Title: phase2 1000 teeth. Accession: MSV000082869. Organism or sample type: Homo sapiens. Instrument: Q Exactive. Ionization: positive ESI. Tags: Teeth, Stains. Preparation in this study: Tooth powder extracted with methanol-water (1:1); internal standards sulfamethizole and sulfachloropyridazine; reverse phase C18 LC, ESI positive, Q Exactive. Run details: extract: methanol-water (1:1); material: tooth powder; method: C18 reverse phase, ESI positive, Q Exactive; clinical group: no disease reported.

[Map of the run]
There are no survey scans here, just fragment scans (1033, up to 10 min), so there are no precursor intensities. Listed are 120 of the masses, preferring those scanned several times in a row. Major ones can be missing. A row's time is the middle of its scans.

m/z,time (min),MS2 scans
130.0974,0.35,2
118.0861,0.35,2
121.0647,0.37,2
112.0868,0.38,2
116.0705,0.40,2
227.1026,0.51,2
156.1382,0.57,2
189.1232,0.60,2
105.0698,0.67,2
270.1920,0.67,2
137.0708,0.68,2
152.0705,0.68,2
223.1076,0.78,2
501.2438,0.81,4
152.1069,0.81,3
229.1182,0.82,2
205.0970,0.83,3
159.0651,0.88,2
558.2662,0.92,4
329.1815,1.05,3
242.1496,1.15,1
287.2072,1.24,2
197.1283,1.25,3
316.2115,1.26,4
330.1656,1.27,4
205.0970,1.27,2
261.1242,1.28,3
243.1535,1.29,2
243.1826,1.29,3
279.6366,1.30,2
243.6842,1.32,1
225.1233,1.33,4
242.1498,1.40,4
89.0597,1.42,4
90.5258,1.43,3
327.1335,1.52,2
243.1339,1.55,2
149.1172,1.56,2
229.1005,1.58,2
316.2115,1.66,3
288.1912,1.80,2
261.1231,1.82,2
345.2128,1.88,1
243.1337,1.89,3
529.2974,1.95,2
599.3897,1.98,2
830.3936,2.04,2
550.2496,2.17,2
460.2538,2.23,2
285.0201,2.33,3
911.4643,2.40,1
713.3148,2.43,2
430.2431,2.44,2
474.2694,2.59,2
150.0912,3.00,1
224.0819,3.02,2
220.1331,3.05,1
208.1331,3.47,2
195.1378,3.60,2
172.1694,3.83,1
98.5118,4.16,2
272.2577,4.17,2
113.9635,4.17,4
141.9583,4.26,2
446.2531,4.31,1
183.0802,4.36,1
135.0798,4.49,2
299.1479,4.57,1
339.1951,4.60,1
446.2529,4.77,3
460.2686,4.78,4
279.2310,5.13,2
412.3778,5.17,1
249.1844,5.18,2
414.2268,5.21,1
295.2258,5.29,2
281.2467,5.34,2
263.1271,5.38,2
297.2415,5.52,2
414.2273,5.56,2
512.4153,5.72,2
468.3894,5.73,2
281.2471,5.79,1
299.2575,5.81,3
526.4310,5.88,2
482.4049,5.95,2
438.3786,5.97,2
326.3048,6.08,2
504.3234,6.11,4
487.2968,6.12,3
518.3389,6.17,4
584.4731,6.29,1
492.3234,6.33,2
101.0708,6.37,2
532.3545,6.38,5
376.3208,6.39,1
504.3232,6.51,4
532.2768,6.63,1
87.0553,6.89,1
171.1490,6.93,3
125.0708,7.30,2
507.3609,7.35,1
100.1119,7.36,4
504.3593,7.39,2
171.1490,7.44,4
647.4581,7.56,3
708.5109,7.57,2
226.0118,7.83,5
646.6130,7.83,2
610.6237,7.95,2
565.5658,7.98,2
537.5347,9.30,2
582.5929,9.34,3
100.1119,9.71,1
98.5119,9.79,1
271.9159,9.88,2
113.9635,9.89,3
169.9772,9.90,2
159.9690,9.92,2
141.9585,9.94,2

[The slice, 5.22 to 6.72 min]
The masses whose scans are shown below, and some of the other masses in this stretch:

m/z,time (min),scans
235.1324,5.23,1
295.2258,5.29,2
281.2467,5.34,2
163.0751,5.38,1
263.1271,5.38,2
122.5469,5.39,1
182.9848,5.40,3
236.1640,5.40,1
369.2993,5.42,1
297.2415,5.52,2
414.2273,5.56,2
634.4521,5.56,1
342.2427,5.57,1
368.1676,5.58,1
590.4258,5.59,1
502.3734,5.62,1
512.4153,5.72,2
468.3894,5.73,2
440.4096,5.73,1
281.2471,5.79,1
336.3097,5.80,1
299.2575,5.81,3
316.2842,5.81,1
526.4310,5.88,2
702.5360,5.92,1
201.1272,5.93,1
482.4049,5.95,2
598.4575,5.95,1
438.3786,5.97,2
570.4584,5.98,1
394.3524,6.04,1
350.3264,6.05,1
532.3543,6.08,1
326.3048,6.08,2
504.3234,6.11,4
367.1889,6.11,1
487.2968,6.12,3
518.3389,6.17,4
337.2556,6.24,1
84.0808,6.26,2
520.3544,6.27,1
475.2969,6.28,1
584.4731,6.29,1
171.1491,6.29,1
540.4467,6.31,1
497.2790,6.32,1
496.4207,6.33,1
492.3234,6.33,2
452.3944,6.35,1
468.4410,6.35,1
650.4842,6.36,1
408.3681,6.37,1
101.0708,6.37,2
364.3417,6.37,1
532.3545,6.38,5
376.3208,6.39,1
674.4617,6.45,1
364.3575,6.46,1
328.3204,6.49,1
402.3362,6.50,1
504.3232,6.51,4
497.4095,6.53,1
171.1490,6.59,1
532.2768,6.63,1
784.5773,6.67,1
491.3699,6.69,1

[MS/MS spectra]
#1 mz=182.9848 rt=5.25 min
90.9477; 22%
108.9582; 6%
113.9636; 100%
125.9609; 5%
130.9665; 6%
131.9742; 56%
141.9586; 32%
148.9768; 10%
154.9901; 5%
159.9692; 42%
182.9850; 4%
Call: Likely iron adduct ion: FeC5H7N2O2+.

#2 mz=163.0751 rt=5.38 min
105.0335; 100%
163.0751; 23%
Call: Ion C10H11O2+, likely [M+H]+ of C10H10O2; structure open.
Possible structures for C10H10O2 [M+H]+ (probability):
Allyl benzoate, C=CCOC(=O)c1ccccc1 17%
5-methylidene-4-oxatricyclo[5.2.1.02,6]dec-8-en-3-one, C=C1OC(=O)C2C3C=CC(C3)C12 9%
Benzoylacetone, CC(=O)CC(=O)c1ccccc1 9%
none of these 65%
Fragment ions:
163.0751 C10H11O2+ precursor
105.0335 C7H5O+ loss of C3H6O

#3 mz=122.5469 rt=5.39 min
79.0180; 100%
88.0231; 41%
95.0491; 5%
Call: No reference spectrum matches. Formula: undetermined.

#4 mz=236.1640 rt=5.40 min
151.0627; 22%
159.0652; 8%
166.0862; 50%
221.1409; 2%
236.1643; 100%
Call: [M+H]+ of C14H21NO2; best candidate, uncertain: Padimate A, CCCCCOC(=O)c1ccc(N(C)C)cc1.
Possible structures for C14H21NO2 [M+H]+ (probability):
Padimate A, CCCCCOC(=O)c1ccc(N(C)C)cc1 78%
3-methylbutyl 3-(dimethylamino)benzoate, CC(C)CCOC(=O)c1cccc(N(C)C)c1 4%
none of these 18%
Fragment ions:
236.1643 C14H22NO2+ precursor
166.0862 C9H12NO2+ loss of C5H10
151.0627 C8H9NO2+•

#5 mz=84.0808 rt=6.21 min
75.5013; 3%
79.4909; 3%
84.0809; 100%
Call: The ion is C5H10N+. This scan alone may not settle the call.

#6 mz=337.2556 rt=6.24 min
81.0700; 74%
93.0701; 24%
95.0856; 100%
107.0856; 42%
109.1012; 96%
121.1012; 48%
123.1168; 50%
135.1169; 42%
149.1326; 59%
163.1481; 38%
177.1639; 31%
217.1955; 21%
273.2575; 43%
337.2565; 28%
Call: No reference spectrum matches. Ranked ion formulas (unconfirmed): C21H37OS+ 0.89. Under C21H37OS+: fragment formulas: 273.2575 C20H33+, 217.1955 C16H25+, 177.1639 C13H21+, 163.1481 C12H19+, 149.1326 C11H17+, 135.1169 C10H15+, 123.1168 C9H15+, 121.1012 C9H13+, 109.1012 C8H13+, 107.0856 C8H11+, 95.0856 C7H11+, 93.0701 C7H9+, 81.0700 C6H9+.

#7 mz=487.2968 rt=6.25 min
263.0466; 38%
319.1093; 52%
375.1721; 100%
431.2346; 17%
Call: [M+H]+ of C29H43O4P; best candidate, uncertain: CC(C)(C)c1cc2c(c(C(C)(C)C)c1)OP(=O)(O)Oc1c(cc(C(C)(C)C)cc1C(C)(C)C)C2. Class: Organic phosphoric acids and derivatives.
Possible structures for C29H43O4P [M+H]+ (probability):
CC(C)(C)c1cc2c(c(C(C)(C)C)c1)OP(=O)(O)Oc1c(cc(C(C)(C)C)cc1C(C)(C)C)C2 54%
CC(C)(C)c1ccc2c(C(C)(C)C)c1Cc1c(C(C)(C)C)ccc(c1C(C)(C)C)OP(=O)(O)O2 4%
COP1(=O)Oc2c(cc(C(C)(C)C)cc2C(C)(C)C)-c2cc(C(C)(C)C)cc(C(C)(C)C)c2O1 4%
CC(C)(C)c1cc2c(c(C(C)(C)C)c1)Cc1c(cc(C(C)(C)C)cc1C(C)(C)C)OP(=O)(O)O2 4%
none of these 34%
Fragment ions:
431.2346 C25H36O4P+ loss of C4H8
375.1721 C21H28O4P+
319.1093 C17H20O4P+
263.0466 C13H12O4P+

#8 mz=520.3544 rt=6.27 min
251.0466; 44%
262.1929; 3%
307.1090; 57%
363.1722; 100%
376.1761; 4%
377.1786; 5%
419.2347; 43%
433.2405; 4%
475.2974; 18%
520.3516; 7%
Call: [M+NH4]+ of C30H47O4P; best candidate, uncertain: bis(2,4-ditert-butylphenyl) ethyl phosphate, CCOP(=O)(Oc1ccc(C(C)(C)C)cc1C(C)(C)C)Oc1ccc(C(C)(C)C)cc1C(C)(C)C.
Possible structures for C30H47O4P [M+NH4]+ (probability):
bis(2,4-ditert-butylphenyl) ethyl phosphate, CCOP(=O)(Oc1ccc(C(C)(C)C)cc1C(C)(C)C)Oc1ccc(C(C)(C)C)cc1C(C)(C)C 64%
none of these 36%
Fragment ions:
520.3516 C30H51NO4P+ precursor
475.2974 C28H44O4P+ loss of C2H7N
419.2347 C24H36O4P+
363.1722 C20H28O4P+
307.1090 C16H20O4P+
251.0466 C12H12O4P+

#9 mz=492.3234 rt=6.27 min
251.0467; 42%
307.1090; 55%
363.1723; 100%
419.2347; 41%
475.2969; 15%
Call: [M+NH4]+ of C28H43O4P; best candidate, uncertain: bis(2,4-ditert-butylphenyl) hydrogen phosphate, CC(C)(C)c1ccc(OP(=O)(O)Oc2ccc(C(C)(C)C)cc2C(C)(C)C)c(C(C)(C)C)c1.
Possible structures for C28H43O4P [M+NH4]+ (probability):
bis(2,4-ditert-butylphenyl) hydrogen phosphate, CC(C)(C)c1ccc(OP(=O)(O)Oc2ccc(C(C)(C)C)cc2C(C)(C)C)c(C(C)(C)C)c1 64%
bis(2,6-ditert-butylphenyl) hydrogen phosphate, CC(C)(C)c1cccc(C(C)(C)C)c1OP(=O)(O)Oc1c(C(C)(C)C)cccc1C(C)(C)C 4%
bis(3,5-ditert-butylphenyl) hydrogen phosphate, CC(C)(C)c1cc(OP(=O)(O)Oc2cc(C(C)(C)C)cc(C(C)(C)C)c2)cc(C(C)(C)C)c1 3%
none of these 29%
Fragment ions:
475.2969 C28H44O4P+ loss of NH3
419.2347 C24H36O4P+ loss of C4H11N
363.1723 C20H28O4P+
307.1090 C16H20O4P+
251.0467 C12H12O4P+

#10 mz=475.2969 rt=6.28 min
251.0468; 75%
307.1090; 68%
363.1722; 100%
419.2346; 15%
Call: Elutes with scan 9, and the two masses fit one molecule, C28H43O4P, as [M+NH4]+ there and [M+H]+ here. [M+H]+ of C28H43O4P; best candidate, uncertain: bis(2,4-ditert-butylphenyl) hydrogen phosphate, CC(C)(C)c1ccc(OP(=O)(O)Oc2ccc(C(C)(C)C)cc2C(C)(C)C)c(C(C)(C)C)c1. Class: Organic phosphoric acids and derivatives.
Possible structures for C28H43O4P [M+H]+ (probability):
bis(2,4-ditert-butylphenyl) hydrogen phosphate, CC(C)(C)c1ccc(OP(=O)(O)Oc2ccc(C(C)(C)C)cc2C(C)(C)C)c(C(C)(C)C)c1 51%
none of these 49%
Fragment ions:
419.2346 C24H36O4P+ loss of C4H8
363.1722 C20H28O4P+
307.1090 C16H20O4P+
251.0468 C12H12O4P+

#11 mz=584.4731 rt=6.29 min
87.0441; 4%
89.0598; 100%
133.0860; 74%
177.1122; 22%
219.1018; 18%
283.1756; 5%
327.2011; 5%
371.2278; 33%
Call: [M+NH4]+ of C30H62O9; a weak lead is CCCCCCCCCCCCCCOCCOCCOCCOCCOCCOCCOCCOCCO or something close to it.
Fragment ions:
371.2278 C16H35O9+
327.2011 C14H31O8+
283.1756 C12H27O7+
219.1018 C13H15O3+
177.1122 C8H17O4+
133.0860 C6H13O3+
89.0598 C4H9O2+

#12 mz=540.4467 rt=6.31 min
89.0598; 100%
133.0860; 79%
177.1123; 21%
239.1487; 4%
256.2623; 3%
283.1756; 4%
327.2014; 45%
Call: [M+NH4]+ of C28H58O8; a weak lead is CCCCCCCCCCCCCCOCCOCCOCCOCCOCCOCCOCCO or something close to it. Class: Organooxygen compounds.
Fragment ions:
327.2014 C14H31O8+
283.1756 C12H27O7+
239.1487 C10H23O6+

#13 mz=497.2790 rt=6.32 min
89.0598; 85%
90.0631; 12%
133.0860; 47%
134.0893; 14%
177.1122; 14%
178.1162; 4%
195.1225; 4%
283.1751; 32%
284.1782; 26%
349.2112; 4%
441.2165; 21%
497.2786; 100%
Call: Elutes with scan 9, and the two masses fit one molecule, C28H43O4P, as [M+NH4]+ there and [M+Na]+ here. So this ion is probably C28H43NaO4P+.

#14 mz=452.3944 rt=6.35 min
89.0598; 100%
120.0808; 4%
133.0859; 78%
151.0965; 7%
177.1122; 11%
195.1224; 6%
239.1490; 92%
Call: [M+NH4]+ of C24H50O6; probably CCCCCCCCCCCCCCOCCOCCOCCOCCOCCO or a near isomer. Class: Organooxygen compounds.
Fragment ions:
239.1490 C10H23O6+
195.1224 C8H19O5+
151.0965 C6H15O4+

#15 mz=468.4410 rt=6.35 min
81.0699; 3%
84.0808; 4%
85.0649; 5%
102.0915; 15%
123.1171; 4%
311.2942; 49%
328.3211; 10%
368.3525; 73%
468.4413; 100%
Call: [M+H]+ of C29H57NO3; probably CCCCCCCCCCCCCCCCCC(=O)OCCN1C(C)(C)CC(O)CC1(C)C or a near isomer.
Fragment ions:
468.4413 C29H58NO3+ precursor
368.3525 C23H46NO2+
328.3211 C20H42NO2+
311.2942 C20H39O2+
123.1171 C9H15+
102.0915 C5H12NO+
85.0649 C5H9O+
84.0808 C5H10N+
81.0699 C6H9+

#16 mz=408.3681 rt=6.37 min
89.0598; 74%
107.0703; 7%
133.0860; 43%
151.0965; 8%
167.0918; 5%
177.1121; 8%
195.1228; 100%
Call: [M+NH4]+ of C22H46O5; a weak lead is 2-[2-[2-(2-tetradecoxyethoxy)ethoxy]ethoxy]ethanol, CCCCCCCCCCCCCCOCCOCCOCCOCCO or something close to it. Class: Organooxygen compounds.
Fragment ions:
195.1228 C8H19O5+
167.0918 C6H15O5+
151.0965 C6H15O4+
107.0703 C4H11O3+

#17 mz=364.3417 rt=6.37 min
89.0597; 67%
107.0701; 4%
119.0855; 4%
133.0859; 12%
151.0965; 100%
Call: [M+NH4]+ of C20H42O4; a weak lead is 2-[2-(2-tetradecoxyethoxy)ethoxy]ethanol, CCCCCCCCCCCCCCOCCOCCOCCO or something close to it.
Fragment ions:
151.0965 C6H15O4+
107.0701 C4H11O3+

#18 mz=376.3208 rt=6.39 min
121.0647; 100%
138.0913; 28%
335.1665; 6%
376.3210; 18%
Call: [M+H]+ of C24H41NO2; probably N-[2-(4-hydroxyphenyl)ethyl]hexadecanamide, CCCCCCCCCCCCCCCC(=O)NCCc1ccc(O)cc1 or a near isomer. Class: Phenols.
Possible structures for C24H41NO2 [M+H]+ (probability):
N-[2-(4-hydroxyphenyl)ethyl]hexadecanamide, CCCCCCCCCCCCCCCC(=O)NCCc1ccc(O)cc1 49%
none of these 51%
Fragment ions:
376.3210 C24H42NO2+ precursor
138.0913 C8H12NO+
121.0647 C8H9O+

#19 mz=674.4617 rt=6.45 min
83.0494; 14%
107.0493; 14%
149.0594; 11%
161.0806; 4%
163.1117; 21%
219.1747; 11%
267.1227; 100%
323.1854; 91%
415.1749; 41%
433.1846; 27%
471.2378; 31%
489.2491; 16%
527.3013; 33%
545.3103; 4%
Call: [M+NH4]+ of C39H60O8, probably CC(C)(C)c1cc(CCC(=O)OCC(CO)(CO)COC(=O)CCc2cc(C(C)(C)C)c(O)c(C(C)(C)C)c2)cc(C(C)(C)C)c1O. Class: Benzene and substituted derivatives.
Possible structures for C39H60O8 [M+NH4]+ (probability):
CC(C)(C)c1cc(CCC(=O)OCC(CO)(CO)COC(=O)CCc2cc(C(C)(C)C)c(O)c(C(C)(C)C)c2)cc(C(C)(C)C)c1O 77%
none of these 23%
Fragment ions:
545.3103 C31H45O8+
489.2491 C27H37O8+
433.1846 C23H29O8+
323.1854 C18H27O5+
267.1227 C14H19O5+
219.1747 C15H23O+
163.1117 C11H15O+
161.0806 C7H13O4+
149.0594 C9H9O2+
107.0493 C7H7O+ hydroxybenzyl
83.0494 C5H7O+

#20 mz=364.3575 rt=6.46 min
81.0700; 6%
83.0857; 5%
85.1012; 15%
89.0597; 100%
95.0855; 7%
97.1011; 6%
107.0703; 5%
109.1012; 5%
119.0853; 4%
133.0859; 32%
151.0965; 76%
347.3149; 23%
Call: The ion is C24H46NO+. This scan alone may not settle the call. Much of the strong signal is not assigned to this ion.

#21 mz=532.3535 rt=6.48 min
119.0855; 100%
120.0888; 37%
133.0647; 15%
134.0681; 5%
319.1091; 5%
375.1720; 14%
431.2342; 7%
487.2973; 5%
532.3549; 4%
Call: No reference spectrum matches. Ranked ion formulas (unconfirmed): C33H46N3O3+ 0.29. Fragments with one fitting formula: 119.0855 C9H11+.

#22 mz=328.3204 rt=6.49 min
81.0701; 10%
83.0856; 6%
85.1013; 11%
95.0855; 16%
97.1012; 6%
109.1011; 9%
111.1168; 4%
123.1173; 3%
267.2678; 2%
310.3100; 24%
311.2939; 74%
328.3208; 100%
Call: [M+H]+ of C20H41NO2; probably NAE 18:0, CCCCCCCCCCCCCCCCCC(=O)NCCO or a near isomer. Class: Organonitrogen compounds.
Fragment ions:
328.3208 C20H42NO2+ precursor
311.2939 C20H39O2+ loss of NH3
310.3100 C20H40NO+ loss of H2O
123.1173 C9H15+
111.1168 C8H15+
109.1011 C8H13+
97.1012 C7H13+
95.0855 C7H11+
85.1013 C6H13+
83.0856 C6H11+
81.0701 C6H9+

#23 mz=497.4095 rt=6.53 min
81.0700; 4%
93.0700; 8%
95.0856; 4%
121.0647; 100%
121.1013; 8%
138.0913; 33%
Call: Tentative composition C32H53N2O2+.
Fragment ions:
138.0913 C8H12NO+
121.1013 C9H13+
121.0647 C8H9O+
93.0700 C7H9+

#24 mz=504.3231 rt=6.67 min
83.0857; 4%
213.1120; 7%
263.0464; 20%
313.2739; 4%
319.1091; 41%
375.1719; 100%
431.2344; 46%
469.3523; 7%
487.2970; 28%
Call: [M+NH4]+ of C29H43O4P; best candidate, uncertain: CC(C)(C)c1cc2c(c(C(C)(C)C)c1)OP(=O)(O)Oc1c(cc(C(C)(C)C)cc1C(C)(C)C)C2.
Possible structures for C29H43O4P [M+NH4]+ (probability):
CC(C)(C)c1cc2c(c(C(C)(C)C)c1)OP(=O)(O)Oc1c(cc(C(C)(C)C)cc1C(C)(C)C)C2 63%
none of these 37%
Fragment ions:
487.2970 C29H44O4P+ loss of NH3
431.2344 C25H36O4P+ loss of C4H11N
375.1719 C21H28O4P+
319.1091 C17H20O4P+
263.0464 C13H12O4P+

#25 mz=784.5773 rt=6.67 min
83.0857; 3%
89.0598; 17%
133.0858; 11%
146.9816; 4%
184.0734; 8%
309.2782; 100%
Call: Ion C40H82NO13+, likely [M+NH4]+ of C40H78O13; structure open. This scan alone may not settle the call.
Possible structures for C40H78O13 [M+NH4]+ (probability):
CCCCCCCCC=CCCCCCCCC(=O)OCCOCCOCCOCCOCCOCCOCCOCCOCCOCCOCCO (in silico) 16%
none of these 84%
Fragment ions:
309.2782 C20H37O2+
133.0858 C6H13O3+
89.0598 C4H9O2+

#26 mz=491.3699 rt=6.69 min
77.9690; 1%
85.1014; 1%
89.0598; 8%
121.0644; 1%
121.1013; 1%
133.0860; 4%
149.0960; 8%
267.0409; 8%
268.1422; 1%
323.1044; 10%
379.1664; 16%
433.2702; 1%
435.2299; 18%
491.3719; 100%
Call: Tentative composition C28H52NaO5+. This scan alone may not settle the call.

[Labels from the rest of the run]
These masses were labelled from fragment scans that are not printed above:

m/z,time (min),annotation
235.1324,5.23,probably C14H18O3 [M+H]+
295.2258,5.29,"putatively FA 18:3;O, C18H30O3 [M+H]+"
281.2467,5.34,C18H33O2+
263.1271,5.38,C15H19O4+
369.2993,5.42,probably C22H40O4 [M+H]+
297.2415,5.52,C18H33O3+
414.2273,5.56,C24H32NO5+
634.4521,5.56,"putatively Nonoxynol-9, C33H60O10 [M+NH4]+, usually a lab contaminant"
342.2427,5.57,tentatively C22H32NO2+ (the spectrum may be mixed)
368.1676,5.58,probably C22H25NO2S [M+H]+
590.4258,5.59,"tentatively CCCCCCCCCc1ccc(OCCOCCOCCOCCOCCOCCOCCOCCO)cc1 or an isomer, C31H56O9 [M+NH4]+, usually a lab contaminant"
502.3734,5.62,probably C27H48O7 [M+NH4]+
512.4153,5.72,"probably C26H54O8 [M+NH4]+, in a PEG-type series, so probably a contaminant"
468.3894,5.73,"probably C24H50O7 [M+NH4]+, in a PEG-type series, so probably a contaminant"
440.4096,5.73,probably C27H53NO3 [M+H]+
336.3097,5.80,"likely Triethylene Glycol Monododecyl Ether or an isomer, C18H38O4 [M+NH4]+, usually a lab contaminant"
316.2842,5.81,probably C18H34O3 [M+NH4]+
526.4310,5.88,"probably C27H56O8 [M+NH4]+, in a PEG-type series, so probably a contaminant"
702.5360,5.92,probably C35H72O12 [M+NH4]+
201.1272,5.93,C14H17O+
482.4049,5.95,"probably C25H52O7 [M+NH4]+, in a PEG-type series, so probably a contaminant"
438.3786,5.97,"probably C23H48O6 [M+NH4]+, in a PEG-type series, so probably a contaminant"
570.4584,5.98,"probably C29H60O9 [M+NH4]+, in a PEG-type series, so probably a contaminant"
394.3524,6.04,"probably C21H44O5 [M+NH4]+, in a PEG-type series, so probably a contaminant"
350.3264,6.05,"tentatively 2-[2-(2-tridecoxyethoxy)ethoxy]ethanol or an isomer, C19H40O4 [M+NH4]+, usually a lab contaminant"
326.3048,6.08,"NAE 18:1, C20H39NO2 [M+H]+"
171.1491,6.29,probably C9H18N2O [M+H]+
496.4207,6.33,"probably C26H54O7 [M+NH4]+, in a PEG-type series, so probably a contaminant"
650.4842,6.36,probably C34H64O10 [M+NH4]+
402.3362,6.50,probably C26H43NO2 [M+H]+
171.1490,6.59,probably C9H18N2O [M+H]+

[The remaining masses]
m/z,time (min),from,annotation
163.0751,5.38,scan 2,probably C10H10O2 [M+H]+
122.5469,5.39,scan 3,unlabelled
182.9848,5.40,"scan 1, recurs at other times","probably an iron adduct ion (perhaps background, or a peak's tail)"
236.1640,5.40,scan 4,"tentatively Padimate A, C14H21NO2 [M+H]+"
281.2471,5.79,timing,probably [M+H-H2O]+ of the molecule that gives 316.2842 (C18H34O3)
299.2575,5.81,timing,probably [M+H]+ of the molecule that gives 316.2842 (C18H34O3)
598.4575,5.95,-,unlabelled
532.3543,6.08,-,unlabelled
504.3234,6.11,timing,"probably [M+NH4]+ of the molecule that gives 487.2968 (C29H43O4P), usually a lab contaminant"
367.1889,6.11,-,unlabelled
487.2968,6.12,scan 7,"tentatively CC(C)(C)c1cc2c(c(C(C)(C)C)c1)OP(=O)(O)Oc1c(cc(C(C)(C)C)cc1C(C)(C)C)C2, C29H43O4P [M+H]+, usually a lab contaminant"
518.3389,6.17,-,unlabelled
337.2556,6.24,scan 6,unlabelled
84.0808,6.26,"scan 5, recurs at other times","probably C5H10N+ (perhaps background, or a peak's tail)"
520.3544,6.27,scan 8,"tentatively bis(2,4-ditert-butylphenyl) ethyl phosphate, C30H47O4P [M+NH4]+, usually a lab contaminant"
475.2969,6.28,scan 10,"tentatively bis(2,4-ditert-butylphenyl) hydrogen phosphate, C28H43O4P [M+H]+, usually a lab contaminant"
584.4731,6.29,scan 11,"tentatively CCCCCCCCCCCCCCOCCOCCOCCOCCOCCOCCOCCOCCO or an isomer, C30H62O9 [M+NH4]+, usually a lab contaminant"
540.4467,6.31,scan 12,"tentatively CCCCCCCCCCCCCCOCCOCCOCCOCCOCCOCCOCCO or an isomer, C28H58O8 [M+NH4]+, usually a lab contaminant"
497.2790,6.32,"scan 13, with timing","probably [M+Na]+ of the molecule that gives 475.2969 (C28H43O4P), usually a lab contaminant"
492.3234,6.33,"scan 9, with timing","probably [M+NH4]+ of the molecule that gives 475.2969 (C28H43O4P), usually a lab contaminant"
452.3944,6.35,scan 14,"likely CCCCCCCCCCCCCCOCCOCCOCCOCCOCCO or an isomer, C24H50O6 [M+NH4]+, usually a lab contaminant"
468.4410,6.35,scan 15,"likely CCCCCCCCCCCCCCCCCC(=O)OCCN1C(C)(C)CC(O)CC1(C)C or an isomer, C29H57NO3 [M+H]+, usually a lab contaminant"
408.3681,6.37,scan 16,"tentatively 2-[2-[2-(2-tetradecoxyethoxy)ethoxy]ethoxy]ethanol or an isomer, C22H46O5 [M+NH4]+, usually a lab contaminant"
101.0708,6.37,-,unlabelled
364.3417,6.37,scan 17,"tentatively 2-[2-(2-tetradecoxyethoxy)ethoxy]ethanol or an isomer, C20H42O4 [M+NH4]+, usually a lab contaminant"
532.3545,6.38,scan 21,unlabelled
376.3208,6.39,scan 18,"likely N-[2-(4-hydroxyphenyl)ethyl]hexadecanamide or an isomer, C24H41NO2 [M+H]+"
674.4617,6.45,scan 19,"likely CC(C)(C)c1cc(CCC(=O)OCC(CO)(CO)COC(=O)CCc2cc(C(C)(C)C)c(O)c(C(C)(C)C)c2)cc(C(C)(C)C)c1O, C39H60O8 [M+NH4]+, usually a lab contaminant"
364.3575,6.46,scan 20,probably C24H46NO+ (the spectrum may be mixed)
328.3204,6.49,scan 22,"likely NAE 18:0 or an isomer, C20H41NO2 [M+H]+"
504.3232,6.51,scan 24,"tentatively CC(C)(C)c1cc2c(c(C(C)(C)C)c1)OP(=O)(O)Oc1c(cc(C(C)(C)C)cc1C(C)(C)C)C2, C29H43O4P [M+NH4]+, usually a lab contaminant"
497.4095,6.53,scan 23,tentatively C32H53N2O2+
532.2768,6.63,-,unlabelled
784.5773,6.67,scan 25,probably C40H78O13 [M+NH4]+
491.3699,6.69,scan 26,tentatively C28H52NaO5+

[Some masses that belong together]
- At 5.81 min, 3 masses probably come from one molecule, C18H34O3: 316.2842 [M+NH4]+, 299.2575 [M+H]+ and 281.2471 [M+H-H2O]+.
- At 6.12 min, 2 masses probably come from one molecule, tentatively CC(C)(C)c1cc2c(c(C(C)(C)C)c1)OP(=O)(O)Oc1c(cc(C(C)(C)C)cc1C(C)(C)C)C2 (C29H43O4P), usually a lab contaminant: 487.2968 [M+H]+ and 504.3234 [M+NH4]+.
- At 6.28 min, 3 masses probably come from one molecule, tentatively bis(2,4-ditert-butylphenyl) hydrogen phosphate (C28H43O4P), usually a lab contaminant: 475.2969 [M+H]+, 497.2790 [M+Na]+ and 492.3234 [M+NH4]+.